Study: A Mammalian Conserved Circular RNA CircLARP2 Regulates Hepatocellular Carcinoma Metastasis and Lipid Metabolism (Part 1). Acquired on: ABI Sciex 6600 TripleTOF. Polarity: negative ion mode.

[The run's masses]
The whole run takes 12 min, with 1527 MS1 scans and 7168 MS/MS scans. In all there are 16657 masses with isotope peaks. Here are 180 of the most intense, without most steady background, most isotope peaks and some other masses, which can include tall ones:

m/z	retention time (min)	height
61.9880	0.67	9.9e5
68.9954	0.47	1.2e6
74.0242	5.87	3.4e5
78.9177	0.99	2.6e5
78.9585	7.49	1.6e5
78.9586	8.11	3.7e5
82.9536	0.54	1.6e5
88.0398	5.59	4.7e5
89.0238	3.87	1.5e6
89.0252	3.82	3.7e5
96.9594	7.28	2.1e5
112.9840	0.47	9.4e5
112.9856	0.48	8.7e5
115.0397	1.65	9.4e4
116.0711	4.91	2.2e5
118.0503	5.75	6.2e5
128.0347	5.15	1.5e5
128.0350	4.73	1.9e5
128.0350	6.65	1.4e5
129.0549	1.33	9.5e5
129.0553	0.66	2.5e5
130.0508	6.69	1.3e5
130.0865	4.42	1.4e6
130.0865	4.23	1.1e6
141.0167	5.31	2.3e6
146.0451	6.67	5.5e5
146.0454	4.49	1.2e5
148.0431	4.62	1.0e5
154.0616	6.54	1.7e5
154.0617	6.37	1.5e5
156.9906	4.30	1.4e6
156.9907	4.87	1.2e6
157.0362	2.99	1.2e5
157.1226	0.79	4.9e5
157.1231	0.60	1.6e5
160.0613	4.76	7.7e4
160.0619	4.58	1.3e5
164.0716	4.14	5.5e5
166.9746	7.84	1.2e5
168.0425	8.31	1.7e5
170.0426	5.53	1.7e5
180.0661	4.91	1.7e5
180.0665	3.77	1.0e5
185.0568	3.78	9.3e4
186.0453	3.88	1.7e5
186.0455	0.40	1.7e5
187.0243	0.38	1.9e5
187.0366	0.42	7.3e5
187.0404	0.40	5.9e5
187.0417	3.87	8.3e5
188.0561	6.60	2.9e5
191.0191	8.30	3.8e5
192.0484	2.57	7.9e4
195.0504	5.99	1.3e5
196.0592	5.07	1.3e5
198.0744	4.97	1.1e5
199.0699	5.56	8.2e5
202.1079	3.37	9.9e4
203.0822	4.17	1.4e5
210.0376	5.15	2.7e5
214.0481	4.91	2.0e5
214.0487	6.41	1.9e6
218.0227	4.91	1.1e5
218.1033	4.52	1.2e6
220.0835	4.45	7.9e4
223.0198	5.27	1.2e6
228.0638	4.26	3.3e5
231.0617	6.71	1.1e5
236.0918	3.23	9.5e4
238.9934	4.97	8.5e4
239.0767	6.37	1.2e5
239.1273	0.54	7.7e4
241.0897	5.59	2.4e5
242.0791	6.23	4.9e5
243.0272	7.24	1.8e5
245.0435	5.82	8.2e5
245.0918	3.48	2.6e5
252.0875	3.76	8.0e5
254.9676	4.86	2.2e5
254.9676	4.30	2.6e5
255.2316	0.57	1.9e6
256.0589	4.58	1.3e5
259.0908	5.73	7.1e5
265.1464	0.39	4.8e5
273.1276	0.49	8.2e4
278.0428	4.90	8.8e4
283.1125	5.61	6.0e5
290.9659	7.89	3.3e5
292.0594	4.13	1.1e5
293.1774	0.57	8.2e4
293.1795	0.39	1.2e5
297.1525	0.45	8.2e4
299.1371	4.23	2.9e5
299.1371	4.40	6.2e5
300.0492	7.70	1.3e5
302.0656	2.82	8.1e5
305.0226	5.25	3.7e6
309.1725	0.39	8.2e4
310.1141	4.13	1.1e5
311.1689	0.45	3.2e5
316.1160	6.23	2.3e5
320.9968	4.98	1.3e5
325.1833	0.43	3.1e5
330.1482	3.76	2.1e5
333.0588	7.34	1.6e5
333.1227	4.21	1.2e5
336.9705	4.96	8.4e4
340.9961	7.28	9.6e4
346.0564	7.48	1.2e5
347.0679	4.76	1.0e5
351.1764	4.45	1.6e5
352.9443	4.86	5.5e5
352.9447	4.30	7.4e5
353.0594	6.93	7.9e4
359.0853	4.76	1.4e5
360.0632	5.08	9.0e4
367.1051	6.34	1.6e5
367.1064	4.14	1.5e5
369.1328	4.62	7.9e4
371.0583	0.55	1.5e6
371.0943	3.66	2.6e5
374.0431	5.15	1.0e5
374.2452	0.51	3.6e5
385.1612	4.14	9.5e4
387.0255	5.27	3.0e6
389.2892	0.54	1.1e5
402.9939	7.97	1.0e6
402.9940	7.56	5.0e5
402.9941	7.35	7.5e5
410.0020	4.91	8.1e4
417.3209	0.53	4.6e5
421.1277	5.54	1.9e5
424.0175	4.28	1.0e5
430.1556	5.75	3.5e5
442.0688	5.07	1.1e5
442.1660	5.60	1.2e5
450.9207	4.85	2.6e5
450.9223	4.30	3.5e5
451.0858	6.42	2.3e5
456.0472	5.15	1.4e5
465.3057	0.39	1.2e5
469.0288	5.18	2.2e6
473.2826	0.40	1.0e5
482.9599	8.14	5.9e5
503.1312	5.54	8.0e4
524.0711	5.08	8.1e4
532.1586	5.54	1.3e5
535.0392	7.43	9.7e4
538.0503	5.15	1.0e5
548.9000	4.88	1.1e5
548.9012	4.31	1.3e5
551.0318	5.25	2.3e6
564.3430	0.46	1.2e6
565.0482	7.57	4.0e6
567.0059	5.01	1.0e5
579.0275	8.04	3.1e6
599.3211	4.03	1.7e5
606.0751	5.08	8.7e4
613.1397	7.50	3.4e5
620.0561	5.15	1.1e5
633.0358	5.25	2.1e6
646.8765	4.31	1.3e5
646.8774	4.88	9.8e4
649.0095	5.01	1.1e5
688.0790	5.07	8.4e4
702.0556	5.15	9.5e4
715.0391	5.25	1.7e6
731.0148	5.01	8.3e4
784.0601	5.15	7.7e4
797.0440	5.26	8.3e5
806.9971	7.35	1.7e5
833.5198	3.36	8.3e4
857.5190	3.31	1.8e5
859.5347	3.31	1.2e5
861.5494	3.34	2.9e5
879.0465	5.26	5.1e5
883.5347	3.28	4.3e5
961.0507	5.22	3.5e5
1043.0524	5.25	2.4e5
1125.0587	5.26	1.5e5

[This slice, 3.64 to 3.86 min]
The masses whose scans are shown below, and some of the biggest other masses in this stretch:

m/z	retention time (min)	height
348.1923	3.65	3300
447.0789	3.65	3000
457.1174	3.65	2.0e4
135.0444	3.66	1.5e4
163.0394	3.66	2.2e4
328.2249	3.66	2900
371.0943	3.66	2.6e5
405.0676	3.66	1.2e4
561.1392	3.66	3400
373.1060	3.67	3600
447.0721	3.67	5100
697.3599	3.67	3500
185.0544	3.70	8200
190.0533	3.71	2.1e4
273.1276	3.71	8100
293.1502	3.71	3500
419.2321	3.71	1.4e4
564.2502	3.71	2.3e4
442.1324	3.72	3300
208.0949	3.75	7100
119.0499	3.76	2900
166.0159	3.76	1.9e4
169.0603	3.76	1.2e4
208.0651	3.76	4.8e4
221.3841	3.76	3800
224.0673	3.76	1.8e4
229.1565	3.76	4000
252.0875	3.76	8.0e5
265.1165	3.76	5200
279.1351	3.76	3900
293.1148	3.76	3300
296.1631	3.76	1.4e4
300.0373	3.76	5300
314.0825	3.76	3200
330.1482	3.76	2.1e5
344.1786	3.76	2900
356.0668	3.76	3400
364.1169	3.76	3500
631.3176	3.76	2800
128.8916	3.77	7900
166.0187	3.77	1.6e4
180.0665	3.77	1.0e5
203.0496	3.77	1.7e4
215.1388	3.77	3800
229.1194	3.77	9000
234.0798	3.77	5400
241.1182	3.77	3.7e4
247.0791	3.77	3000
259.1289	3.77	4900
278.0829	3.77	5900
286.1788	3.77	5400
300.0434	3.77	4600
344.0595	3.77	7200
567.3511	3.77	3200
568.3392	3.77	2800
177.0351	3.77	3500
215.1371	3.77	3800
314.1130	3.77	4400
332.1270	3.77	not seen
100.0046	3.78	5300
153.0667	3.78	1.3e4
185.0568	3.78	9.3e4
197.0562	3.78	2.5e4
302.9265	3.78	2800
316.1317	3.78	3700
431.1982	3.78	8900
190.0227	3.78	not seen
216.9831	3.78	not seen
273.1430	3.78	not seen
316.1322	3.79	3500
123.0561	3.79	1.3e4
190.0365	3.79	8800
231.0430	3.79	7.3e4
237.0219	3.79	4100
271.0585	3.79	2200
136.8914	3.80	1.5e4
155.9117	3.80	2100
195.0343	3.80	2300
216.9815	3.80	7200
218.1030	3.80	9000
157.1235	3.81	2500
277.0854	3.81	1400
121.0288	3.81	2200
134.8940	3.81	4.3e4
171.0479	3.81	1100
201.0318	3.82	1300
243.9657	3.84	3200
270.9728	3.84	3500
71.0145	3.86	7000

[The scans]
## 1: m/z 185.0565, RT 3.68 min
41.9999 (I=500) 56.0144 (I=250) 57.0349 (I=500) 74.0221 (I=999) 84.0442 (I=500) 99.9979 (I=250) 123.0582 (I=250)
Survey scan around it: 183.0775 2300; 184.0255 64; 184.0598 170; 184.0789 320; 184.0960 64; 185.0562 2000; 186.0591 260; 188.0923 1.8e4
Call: Ion C7H9N2O4-, likely [M-H]- of C7H10N2O4; structure open. Confidence 0.93. Likely class: Carboxylic acids and derivatives.
Fragment ions: 84.0442 C4H6NO-; 57.0349 C3H5O-; 56.0144 C2H2NO-; 41.9999 CNO-

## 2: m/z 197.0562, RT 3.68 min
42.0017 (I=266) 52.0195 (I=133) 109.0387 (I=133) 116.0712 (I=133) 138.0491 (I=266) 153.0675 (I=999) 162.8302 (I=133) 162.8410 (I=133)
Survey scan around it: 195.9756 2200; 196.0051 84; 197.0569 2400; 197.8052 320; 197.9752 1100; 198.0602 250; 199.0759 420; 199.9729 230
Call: Ion C8H9N2O4-, likely [M-H]- of C8H10N2O4; structure open. This scan alone may not settle the call. Confidence 0.71.
Fragment ions: 153.0675 C7H9N2O2- (CO2 lost); 52.0195 C3H2N-

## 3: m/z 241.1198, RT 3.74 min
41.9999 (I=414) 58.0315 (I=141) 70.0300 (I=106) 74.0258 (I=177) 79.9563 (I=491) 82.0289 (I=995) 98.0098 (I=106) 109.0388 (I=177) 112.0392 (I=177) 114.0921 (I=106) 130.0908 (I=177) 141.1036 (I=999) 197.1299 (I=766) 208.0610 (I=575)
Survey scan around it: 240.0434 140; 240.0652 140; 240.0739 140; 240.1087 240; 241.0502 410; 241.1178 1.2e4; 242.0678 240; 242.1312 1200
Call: Ion formula C11H17N2O4-; adduct and structure open. Confidence 0.97. Likely class: Carboxylic acids and derivatives.
Fragment ions: 197.1299 C10H17N2O2- (CO2 lost); 141.1036 C7H13N2O-; 114.0921 C6H12NO-; 112.0392 C5H6NO2-; 82.0289 C4H4NO-; 74.0258 C2H4NO2-; 70.0300 C3H4NO-; 41.9999 CNO-

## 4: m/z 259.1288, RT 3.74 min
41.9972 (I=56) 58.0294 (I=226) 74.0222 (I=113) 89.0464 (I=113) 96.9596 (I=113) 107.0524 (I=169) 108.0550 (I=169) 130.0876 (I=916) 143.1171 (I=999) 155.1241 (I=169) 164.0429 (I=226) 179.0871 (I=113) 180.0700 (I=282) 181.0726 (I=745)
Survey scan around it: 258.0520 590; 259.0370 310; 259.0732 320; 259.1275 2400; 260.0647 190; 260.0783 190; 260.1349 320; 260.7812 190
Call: Ion C11H19N2O5-, likely [M-H]- of C11H20N2O5; structure open. Confidence 0.87. Likely class: Carboxylic acids and derivatives. This scan alone may not settle the call.
Fragment ions: 130.0876 C6H12NO2-; 58.0294 C2H4NO-; 41.9972 CNO-

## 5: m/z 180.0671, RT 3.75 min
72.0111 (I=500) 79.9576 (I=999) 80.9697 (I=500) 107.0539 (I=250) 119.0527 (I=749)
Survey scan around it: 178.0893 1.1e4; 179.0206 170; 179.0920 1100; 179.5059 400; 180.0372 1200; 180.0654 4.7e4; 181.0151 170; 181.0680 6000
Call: Ion formula C9H10NO3-; adduct and structure open. May be an in-source fragment. Much of the strong signal is not assigned to this ion.

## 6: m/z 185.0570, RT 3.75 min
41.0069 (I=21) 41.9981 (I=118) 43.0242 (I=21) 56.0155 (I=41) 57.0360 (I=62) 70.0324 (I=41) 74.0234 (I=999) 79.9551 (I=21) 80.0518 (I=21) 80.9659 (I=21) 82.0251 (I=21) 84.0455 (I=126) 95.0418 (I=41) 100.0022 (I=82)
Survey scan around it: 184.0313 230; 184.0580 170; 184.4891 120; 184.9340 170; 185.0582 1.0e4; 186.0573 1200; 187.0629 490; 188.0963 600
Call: Ion C7H9N2O4-, likely [M-H]- of C7H10N2O4; structure open. Confidence 0.96. Likely class: Carboxylic acids and derivatives.
Fragment ions: 84.0455 C4H6NO-; 74.0234 C2H4NO2-; 56.0155 C2H2NO-; 41.9981 CNO-

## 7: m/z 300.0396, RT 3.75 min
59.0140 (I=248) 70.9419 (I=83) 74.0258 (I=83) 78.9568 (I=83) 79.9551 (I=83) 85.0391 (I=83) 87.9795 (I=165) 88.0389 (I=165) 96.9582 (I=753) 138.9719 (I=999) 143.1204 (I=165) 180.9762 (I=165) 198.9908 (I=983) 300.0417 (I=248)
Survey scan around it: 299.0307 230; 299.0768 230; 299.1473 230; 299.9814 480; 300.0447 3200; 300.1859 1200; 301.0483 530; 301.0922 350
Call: Tentatively N-Acetylglucosamine 6-sulfate, CC(=O)NC1C(O)OC(COS(=O)(=O)O)C(O)C1O (C8H15NO9S, [M-H]-). Confidence 0.68. Likely class: Organooxygen compounds.
Chance of each structure for C8H15NO9S [M-H]-: 68% N-Acetylglucosamine 6-sulfate, CC(=O)NC1C(O)OC(COS(=O)(=O)O)C(O)C1O; 3% N-Acetylgalactosamine 6-sulfate, CC(=O)NC(C=O)C(O)C(O)C(O)COS(=O)(=O)O; 29% other
Fragment ions: 300.0417 C8H14NO9S- precursor; 198.9908 C4H7O7S-; 88.0389 C3H6NO2-; 74.0258 C2H4NO2-; 59.0140 C2H3O2-

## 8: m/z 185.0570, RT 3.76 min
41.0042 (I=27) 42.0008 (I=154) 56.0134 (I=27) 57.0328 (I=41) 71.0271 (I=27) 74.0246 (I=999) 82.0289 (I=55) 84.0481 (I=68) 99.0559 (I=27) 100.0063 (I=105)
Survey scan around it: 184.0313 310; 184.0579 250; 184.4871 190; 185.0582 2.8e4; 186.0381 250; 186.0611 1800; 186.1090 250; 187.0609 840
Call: Ion C7H9N2O4-, likely [M-H]- of C7H10N2O4; structure open. Confidence 0.97. Likely class: Carboxylic acids and derivatives.
Fragment ions: 82.0289 C4H4NO-; 74.0246 C2H4NO2-

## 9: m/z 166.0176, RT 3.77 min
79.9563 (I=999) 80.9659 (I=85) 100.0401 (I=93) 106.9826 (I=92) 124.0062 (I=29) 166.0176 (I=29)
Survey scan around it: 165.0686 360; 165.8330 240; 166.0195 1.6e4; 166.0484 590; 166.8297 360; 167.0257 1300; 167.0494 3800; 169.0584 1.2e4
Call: Reads as inorganic or metal-containing ion. Confidence 0.80.

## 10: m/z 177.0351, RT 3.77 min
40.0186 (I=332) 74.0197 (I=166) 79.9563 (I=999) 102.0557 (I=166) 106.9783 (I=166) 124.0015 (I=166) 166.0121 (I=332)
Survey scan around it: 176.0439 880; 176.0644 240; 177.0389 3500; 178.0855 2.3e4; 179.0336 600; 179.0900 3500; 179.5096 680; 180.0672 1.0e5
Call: Tentatively Cys-gly, NC(CS)C(=O)NCC(=O)O or a related isomer (C5H10N2O3S, [M-H]-). Confidence 0.58. Likely class: Carboxylic acids and derivatives. This scan alone may not settle the call.
Chance of each structure for C5H10N2O3S [M-H]-: 39% Cys-gly, NC(CS)C(=O)NCC(=O)O; 61% other
Fragment ions: 102.0557 C4H8NO2- (CHNOS lost); 40.0186 C2H2N-

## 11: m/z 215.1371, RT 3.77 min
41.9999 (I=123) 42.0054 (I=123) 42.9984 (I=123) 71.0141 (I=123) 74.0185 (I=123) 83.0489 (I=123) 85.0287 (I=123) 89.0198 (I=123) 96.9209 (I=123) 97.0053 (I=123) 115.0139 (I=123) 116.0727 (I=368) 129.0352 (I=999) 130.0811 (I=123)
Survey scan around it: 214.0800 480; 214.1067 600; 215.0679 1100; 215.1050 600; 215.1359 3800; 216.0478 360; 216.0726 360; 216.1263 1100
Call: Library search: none. No formula scored well.

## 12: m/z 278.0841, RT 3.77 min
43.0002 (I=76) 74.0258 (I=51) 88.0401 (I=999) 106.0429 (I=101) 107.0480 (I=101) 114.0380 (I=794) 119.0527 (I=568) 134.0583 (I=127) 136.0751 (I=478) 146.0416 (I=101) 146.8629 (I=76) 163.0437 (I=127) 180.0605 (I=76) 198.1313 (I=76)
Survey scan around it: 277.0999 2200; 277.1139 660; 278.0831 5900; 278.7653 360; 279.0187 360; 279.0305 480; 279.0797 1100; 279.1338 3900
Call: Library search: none. No formula scored well. Mass differences fit C5H8O4 to 146.0416. Low-mass fragments fit 88.0401 C3H6NO2-, 74.0258 C2H4NO2-.

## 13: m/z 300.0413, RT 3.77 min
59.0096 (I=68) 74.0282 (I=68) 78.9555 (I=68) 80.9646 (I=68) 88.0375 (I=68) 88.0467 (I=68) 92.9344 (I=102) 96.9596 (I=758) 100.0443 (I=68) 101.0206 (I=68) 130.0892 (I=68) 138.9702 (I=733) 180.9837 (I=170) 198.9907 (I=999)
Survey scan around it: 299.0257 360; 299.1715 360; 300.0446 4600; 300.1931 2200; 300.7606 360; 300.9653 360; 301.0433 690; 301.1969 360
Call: Tentatively N-Acetylglucosamine 6-sulfate, CC(=O)NC1C(O)OC(COS(=O)(=O)O)C(O)C1O (C8H15NO9S, [M-H]-). Confidence 0.68. Likely class: Organooxygen compounds.
Chance of each structure for C8H15NO9S [M-H]-: 68% N-Acetylglucosamine 6-sulfate, CC(=O)NC1C(O)OC(COS(=O)(=O)O)C(O)C1O; 3% N-Acetylgalactosamine 6-sulfate, CC(=O)NC(C=O)C(O)C(O)C(O)COS(=O)(=O)O; 29% other
Fragment ions: 198.9907 C4H7O7S-; 138.9702 C2H3O5S-; 96.9596 HO4S-; 80.9646 HO3S-

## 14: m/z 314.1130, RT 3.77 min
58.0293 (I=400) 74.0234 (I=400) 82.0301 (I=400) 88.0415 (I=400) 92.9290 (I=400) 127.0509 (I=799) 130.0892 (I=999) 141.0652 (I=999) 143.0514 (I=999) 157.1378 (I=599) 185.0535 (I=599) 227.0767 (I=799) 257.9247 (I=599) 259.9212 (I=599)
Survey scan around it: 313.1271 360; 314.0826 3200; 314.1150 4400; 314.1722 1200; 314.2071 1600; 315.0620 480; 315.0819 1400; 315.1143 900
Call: Tentatively PyroGlu-Trp, O=C1CCC(C(=O)NC(Cc2c[nH]c3ccccc23)C(=O)O)N1 or a related isomer (C16H17N3O4, [M-H]-). Much of the strong signal is not assigned to this ion. The spectrum may be mixed.

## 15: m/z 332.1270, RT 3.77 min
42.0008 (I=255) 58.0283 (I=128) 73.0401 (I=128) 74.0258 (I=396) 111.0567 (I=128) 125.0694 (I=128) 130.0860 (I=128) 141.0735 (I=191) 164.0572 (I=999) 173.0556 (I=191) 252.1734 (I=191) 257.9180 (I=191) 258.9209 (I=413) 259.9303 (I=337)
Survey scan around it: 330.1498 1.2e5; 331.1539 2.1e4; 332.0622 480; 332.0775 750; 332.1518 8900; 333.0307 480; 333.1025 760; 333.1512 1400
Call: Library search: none. No formula scored well. Low-mass fragments fit 173.0556 C6H9N2O4-, 111.0567 C5H7N2O-, 74.0258 C2H4NO2-, 73.0401 C2H5N2O-.

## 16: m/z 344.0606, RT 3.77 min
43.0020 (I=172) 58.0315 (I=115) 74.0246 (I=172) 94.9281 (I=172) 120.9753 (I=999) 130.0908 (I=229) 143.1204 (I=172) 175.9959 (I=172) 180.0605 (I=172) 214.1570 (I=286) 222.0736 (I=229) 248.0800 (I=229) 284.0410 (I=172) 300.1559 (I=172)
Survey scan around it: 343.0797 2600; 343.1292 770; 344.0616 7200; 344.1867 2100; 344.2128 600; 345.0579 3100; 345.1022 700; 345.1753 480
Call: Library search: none. No formula scored well. Low-mass fragments fit 74.0246 C2H4NO2-.

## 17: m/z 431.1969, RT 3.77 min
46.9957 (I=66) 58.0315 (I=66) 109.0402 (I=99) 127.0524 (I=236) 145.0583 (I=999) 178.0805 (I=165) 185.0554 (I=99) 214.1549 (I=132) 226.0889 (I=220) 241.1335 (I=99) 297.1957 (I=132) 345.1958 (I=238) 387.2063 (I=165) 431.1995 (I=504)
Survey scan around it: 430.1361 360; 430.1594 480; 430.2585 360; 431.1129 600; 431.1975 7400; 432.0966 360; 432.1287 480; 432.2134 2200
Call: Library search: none. No formula scored well. Mass differences fit CO2 to 387.2063, C3H2O3 to 345.1958.

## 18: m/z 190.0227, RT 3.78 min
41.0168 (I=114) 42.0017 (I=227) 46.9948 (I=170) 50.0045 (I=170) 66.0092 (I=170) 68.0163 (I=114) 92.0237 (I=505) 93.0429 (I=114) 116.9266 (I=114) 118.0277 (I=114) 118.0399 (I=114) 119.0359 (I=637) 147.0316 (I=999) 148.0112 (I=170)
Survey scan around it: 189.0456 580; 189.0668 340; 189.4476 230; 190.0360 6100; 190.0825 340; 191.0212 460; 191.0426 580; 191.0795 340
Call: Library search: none. No formula scored well. Mass differences fit C2H2O to 148.0112.

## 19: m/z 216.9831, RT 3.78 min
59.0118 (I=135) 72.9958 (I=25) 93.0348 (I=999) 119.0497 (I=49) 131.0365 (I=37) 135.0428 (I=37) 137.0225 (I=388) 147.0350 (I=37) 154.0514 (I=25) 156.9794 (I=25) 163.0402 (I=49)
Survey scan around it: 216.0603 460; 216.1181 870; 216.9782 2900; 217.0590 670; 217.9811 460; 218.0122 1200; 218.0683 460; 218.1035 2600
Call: Tentative composition C7H5O6S-. Confidence 0.80.
Chance of each structure for C7H6O6S [M-H]-: 11% 4-Hydroxybenzoic acid sulfate, O=C(O)c1ccc(OS(=O)(=O)O)cc1; 10% 3-Hydroxybenzoic acid sulfate, O=C(O)c1cccc(OS(=O)(=O)O)c1; 79% other
Fragment ions: 93.0348 C6H5O-

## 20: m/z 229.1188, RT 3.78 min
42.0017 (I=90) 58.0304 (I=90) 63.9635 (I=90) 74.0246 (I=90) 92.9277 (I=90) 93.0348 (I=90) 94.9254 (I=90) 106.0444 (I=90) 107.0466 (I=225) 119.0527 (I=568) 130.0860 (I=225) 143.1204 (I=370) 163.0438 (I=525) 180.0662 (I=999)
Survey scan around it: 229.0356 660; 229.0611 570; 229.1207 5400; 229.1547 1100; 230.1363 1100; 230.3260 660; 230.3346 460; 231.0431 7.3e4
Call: Ion formula C10H17N2O4-; adduct and structure open. This scan alone may not settle the call.

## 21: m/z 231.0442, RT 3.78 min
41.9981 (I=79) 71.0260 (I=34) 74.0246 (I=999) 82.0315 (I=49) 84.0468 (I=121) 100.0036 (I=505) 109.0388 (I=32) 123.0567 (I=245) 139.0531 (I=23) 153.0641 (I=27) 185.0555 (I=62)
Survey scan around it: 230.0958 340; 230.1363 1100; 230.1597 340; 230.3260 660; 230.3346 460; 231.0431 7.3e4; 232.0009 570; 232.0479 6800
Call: Ion C8H11N2O4S-, likely [M-H]- of C8H12N2O4S; structure open. Confidence 0.96. Likely class: Carboxylic acids and derivatives.
Fragment ions: 185.0555 C7H9N2O4- (CH2S lost); 123.0567 C6H7N2O-; 100.0036 C3H2NO3-; 74.0246 C2H4NO2-; 41.9981 CNO-

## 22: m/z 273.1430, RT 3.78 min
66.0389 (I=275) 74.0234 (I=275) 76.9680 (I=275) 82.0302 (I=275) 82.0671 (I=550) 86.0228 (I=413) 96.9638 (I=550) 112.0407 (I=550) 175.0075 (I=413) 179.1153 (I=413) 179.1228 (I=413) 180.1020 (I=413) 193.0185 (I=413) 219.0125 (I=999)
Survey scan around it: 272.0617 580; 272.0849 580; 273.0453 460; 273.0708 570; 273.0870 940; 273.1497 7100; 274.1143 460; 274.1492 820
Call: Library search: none. No formula scored well. Low-mass fragments fit 82.0671 C5H8N-, 74.0234 C2H4NO2-.

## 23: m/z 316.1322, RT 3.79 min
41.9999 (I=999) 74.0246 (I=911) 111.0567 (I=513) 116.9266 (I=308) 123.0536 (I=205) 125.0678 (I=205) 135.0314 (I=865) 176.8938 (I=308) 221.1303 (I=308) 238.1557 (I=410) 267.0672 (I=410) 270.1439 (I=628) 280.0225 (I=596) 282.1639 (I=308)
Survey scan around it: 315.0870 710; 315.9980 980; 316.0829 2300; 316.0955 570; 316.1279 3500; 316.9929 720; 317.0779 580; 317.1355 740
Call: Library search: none. Formula candidates: C14H23NO5P- 0.58. Under C14H23NO5P-: fragments: 74.0246 C2H4NO2-, 41.9999 CNO-.

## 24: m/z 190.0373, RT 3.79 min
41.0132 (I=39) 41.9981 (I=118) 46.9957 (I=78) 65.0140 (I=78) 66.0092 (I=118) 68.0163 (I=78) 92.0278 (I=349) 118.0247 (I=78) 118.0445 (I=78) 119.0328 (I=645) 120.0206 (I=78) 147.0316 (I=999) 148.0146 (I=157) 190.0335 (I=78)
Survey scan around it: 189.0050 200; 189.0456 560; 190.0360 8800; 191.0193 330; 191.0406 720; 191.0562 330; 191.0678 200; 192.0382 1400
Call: Ion C7H4N5O2-, likely [M-H]- of C7H5N5O2; structure open. Confidence 0.94. Likely class: Pteridines and derivatives.
Chance of each structure for C7H5N5O2 [M-H]-: 19% 2-amino-4-oxo-1H-pteridine-6-carbaldehyde, Nc1nc(=O)c2nc(C=O)cnc2[nH]1; 9% 7-amino-8H-pyrazino[2,3-e][1,3]diazepine-5,9-dione, Nc1nc(=O)c2nccnc2c(=O)[nH]1; 4% ADG, NC(=O)C1=C2C(=O)N=C(N)N=C2N=C1; 4% 2-amino-7-methylpteridine-4,6-dione, CC1=NC2=NC(N)=NC(=O)C2=NC1=O; 64% other
Fragment ions: 65.0140 C3HN2-; 41.9981 CNO-

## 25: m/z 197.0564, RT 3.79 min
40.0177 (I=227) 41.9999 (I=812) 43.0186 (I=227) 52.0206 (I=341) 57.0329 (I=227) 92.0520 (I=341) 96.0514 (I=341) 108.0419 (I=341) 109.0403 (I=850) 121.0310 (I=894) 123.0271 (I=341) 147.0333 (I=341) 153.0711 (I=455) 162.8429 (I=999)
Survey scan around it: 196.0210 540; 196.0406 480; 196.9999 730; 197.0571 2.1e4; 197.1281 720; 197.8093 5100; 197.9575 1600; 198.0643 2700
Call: Ion formula C8H9N2O4-; adduct and structure open. This scan alone may not settle the call. Much of the strong signal is not assigned to this ion.

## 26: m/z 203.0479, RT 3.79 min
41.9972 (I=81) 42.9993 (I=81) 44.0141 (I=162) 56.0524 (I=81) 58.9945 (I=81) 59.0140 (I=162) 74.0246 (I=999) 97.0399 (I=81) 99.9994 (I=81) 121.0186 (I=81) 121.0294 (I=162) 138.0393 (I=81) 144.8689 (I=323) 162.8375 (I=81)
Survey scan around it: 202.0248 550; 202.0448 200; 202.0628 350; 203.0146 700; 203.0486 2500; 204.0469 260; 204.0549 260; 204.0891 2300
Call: Ion C7H11N2O3S-, likely [M-H]- of C7H12N2O3S; structure open. Confidence 0.89. Likely class: Carboxylic acids and derivatives. This scan alone may not settle the call.
Chance of each structure for C7H12N2O3S [M-H]-: 10% O=C(O)CNC(=O)C1CCSCN1 (in silico); 5% 2-[(2-methyl-1,3-thiazolidine-4-carbonyl)amino]acetic acid, CC1NC(C(=O)NCC(=O)O)CS1; 85% other
Fragment ions: 121.0294 C7H5O2-; 97.0399 C4H5N2O-; 74.0246 C2H4NO2-; 59.0140 C2H3O2-; 44.0141 CH2NO-; 41.9972 CNO-

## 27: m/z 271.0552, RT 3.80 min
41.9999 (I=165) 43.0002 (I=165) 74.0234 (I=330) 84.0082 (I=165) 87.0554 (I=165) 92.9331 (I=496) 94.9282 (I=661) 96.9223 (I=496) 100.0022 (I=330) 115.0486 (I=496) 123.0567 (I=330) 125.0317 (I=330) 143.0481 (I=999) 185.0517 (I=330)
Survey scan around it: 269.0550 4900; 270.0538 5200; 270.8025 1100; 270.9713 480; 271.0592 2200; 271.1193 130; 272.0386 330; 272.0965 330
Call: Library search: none. No formula scored well. Low-mass fragments fit 87.0554 C3H7N2O-, 84.0082 C3H2NO2-, 74.0234 C2H4NO2-.

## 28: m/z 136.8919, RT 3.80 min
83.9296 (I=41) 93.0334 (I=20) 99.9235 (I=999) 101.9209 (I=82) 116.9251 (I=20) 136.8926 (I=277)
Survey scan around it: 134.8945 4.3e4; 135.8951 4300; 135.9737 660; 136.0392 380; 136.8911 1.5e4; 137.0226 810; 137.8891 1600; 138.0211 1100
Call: Reads as inorganic or metal-containing ion. Confidence 0.80.

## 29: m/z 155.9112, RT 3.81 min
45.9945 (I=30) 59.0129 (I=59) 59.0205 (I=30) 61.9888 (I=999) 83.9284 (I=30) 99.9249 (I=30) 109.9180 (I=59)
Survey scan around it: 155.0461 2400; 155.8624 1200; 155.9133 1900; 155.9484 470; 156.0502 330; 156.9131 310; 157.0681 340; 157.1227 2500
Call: Reads as inorganic or metal-containing ion. This scan alone may not settle the call. Confidence 0.78. The spectrum may be mixed.

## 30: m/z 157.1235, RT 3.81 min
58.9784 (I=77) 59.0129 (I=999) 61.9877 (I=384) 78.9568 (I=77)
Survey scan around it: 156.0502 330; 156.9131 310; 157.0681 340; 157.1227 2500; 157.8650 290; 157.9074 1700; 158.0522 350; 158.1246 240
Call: Ion formula C9H17O2-; adduct and structure open. This scan alone may not settle the call. Confidence 0.90.
Fragment ions: 59.0129 C2H3O2- (C7H14 lost)

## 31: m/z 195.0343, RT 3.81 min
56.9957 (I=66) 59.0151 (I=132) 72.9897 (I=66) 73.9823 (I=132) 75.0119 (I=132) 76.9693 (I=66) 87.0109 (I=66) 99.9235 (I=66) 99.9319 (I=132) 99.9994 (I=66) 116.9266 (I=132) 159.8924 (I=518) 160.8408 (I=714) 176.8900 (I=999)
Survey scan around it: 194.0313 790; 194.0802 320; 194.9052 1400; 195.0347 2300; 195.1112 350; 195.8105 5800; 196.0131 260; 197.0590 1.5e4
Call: Reads as inorganic or metal-containing ion. Confidence 0.65. The spectrum may be mixed.

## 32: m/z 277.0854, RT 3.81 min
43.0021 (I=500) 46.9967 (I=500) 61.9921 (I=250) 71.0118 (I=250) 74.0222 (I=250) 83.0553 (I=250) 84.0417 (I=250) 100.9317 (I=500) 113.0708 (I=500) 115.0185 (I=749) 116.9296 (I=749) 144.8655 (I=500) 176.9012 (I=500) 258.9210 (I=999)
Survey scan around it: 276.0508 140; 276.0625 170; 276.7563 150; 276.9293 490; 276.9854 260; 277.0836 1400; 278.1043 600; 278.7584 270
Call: Ion formula C13H13N2O5-; adduct and structure open. This scan alone may not settle the call. Much of the strong signal is not assigned to this ion.

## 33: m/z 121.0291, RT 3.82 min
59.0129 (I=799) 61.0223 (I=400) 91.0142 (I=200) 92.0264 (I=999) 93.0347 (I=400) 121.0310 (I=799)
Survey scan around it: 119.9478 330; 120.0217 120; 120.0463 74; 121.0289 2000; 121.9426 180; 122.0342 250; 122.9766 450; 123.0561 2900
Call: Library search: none. No formula scored well. Mass differences fit CO to 93.0347.

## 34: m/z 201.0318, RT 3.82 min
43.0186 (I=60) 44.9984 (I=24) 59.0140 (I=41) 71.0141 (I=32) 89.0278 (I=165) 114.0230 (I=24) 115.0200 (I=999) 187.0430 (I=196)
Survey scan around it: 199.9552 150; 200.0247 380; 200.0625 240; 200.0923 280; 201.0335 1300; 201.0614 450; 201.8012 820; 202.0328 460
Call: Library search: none. No formula scored well. Low-mass fragments fit 43.0186 C2H3O-.

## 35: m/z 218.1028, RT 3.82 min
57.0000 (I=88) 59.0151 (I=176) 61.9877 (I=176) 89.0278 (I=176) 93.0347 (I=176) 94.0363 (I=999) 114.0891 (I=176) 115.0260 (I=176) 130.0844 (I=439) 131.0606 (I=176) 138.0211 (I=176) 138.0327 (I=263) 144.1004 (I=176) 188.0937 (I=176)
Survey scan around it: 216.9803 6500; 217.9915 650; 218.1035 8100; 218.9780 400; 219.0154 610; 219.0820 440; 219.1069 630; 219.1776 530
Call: Ion formula C9H16NO5-; adduct and structure open. This scan alone may not settle the call.

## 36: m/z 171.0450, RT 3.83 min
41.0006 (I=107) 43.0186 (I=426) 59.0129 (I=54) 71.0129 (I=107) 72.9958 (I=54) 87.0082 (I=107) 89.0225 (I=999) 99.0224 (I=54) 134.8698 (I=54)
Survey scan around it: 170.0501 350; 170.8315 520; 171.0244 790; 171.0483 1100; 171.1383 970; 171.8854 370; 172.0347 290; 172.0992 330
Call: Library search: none. No formula scored well.

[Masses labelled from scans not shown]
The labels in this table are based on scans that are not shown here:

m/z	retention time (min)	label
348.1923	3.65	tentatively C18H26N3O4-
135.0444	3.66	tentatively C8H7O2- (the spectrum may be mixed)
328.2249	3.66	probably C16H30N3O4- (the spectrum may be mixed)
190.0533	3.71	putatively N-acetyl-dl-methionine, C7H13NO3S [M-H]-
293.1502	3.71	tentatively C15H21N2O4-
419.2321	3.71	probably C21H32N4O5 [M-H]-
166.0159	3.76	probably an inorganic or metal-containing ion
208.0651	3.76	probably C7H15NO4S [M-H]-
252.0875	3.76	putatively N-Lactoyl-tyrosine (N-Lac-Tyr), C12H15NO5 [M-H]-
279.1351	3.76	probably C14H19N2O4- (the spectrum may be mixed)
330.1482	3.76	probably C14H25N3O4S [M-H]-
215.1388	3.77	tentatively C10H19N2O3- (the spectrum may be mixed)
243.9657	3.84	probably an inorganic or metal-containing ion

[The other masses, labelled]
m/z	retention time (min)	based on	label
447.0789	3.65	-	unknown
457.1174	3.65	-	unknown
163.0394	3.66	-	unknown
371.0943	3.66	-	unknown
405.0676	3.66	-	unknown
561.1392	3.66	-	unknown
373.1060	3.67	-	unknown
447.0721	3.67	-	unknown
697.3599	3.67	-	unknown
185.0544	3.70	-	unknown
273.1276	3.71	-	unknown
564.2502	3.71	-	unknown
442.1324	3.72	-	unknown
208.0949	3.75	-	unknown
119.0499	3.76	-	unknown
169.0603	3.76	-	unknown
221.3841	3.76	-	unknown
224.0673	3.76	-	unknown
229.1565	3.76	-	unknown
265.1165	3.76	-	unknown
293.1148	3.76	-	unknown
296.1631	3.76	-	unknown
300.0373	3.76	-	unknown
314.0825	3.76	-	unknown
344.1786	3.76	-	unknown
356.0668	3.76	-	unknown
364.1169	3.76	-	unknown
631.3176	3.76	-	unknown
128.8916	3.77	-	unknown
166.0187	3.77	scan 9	probably an inorganic or metal-containing ion
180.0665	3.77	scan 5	probably C9H10NO3- (the spectrum may be mixed)
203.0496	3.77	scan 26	probably C7H12N2O3S [M-H]-
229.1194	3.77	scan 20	probably C10H17N2O4-
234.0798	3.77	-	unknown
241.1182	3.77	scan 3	C11H17N2O4-
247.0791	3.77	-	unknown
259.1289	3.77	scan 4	probably C11H20N2O5 [M-H]-
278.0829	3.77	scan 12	unknown
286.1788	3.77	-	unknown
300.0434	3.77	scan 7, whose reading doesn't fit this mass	unknown
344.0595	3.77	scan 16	unknown
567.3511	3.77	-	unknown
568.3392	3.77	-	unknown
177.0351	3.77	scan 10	tentatively Cys-gly or an isomer, C5H10N2O3S [M-H]-
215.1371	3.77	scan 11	unknown
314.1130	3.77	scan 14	tentatively PyroGlu-Trp or an isomer, C16H17N3O4 [M-H]- (the spectrum may be mixed)
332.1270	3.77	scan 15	unknown
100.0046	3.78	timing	probably an in-source fragment of the molecule that gives 231.0430 (C8H12N2O4S)
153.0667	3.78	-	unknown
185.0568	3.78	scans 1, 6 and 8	probably C7H10N2O4 [M-H]-
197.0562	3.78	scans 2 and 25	probably C8H10N2O4 [M-H]-
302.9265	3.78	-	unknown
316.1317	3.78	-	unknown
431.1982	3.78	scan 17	unknown
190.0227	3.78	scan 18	unknown
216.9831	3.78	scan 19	tentatively C7H5O6S- (not in the survey scan, so doubtful)
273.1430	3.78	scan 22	unknown
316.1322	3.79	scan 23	unknown
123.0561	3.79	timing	probably an in-source fragment of the molecule that gives 231.0430 (C8H12N2O4S)
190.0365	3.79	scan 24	probably C7H5N5O2 [M-H]-
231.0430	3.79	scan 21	probably C8H12N2O4S [M-H]-
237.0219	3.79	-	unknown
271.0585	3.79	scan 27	unknown
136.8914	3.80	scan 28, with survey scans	probably an isotope peak of 134.8940
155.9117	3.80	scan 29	probably an inorganic or metal-containing ion
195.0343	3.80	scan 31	probably an inorganic or metal-containing ion
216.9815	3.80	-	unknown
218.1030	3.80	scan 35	probably C9H16NO5-
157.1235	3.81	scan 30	probably C9H17O2-
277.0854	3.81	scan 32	probably C13H13N2O5- (the spectrum may be mixed)
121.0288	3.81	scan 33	unknown
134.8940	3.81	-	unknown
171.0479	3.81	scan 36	unknown
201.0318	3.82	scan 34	unknown
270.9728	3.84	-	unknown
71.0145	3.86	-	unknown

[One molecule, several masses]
- At 3.79 min, 3 masses probably come from one molecule, C8H12N2O4S: 231.0430 [M-H]-, 100.0046 fragment and 123.0561 fragment.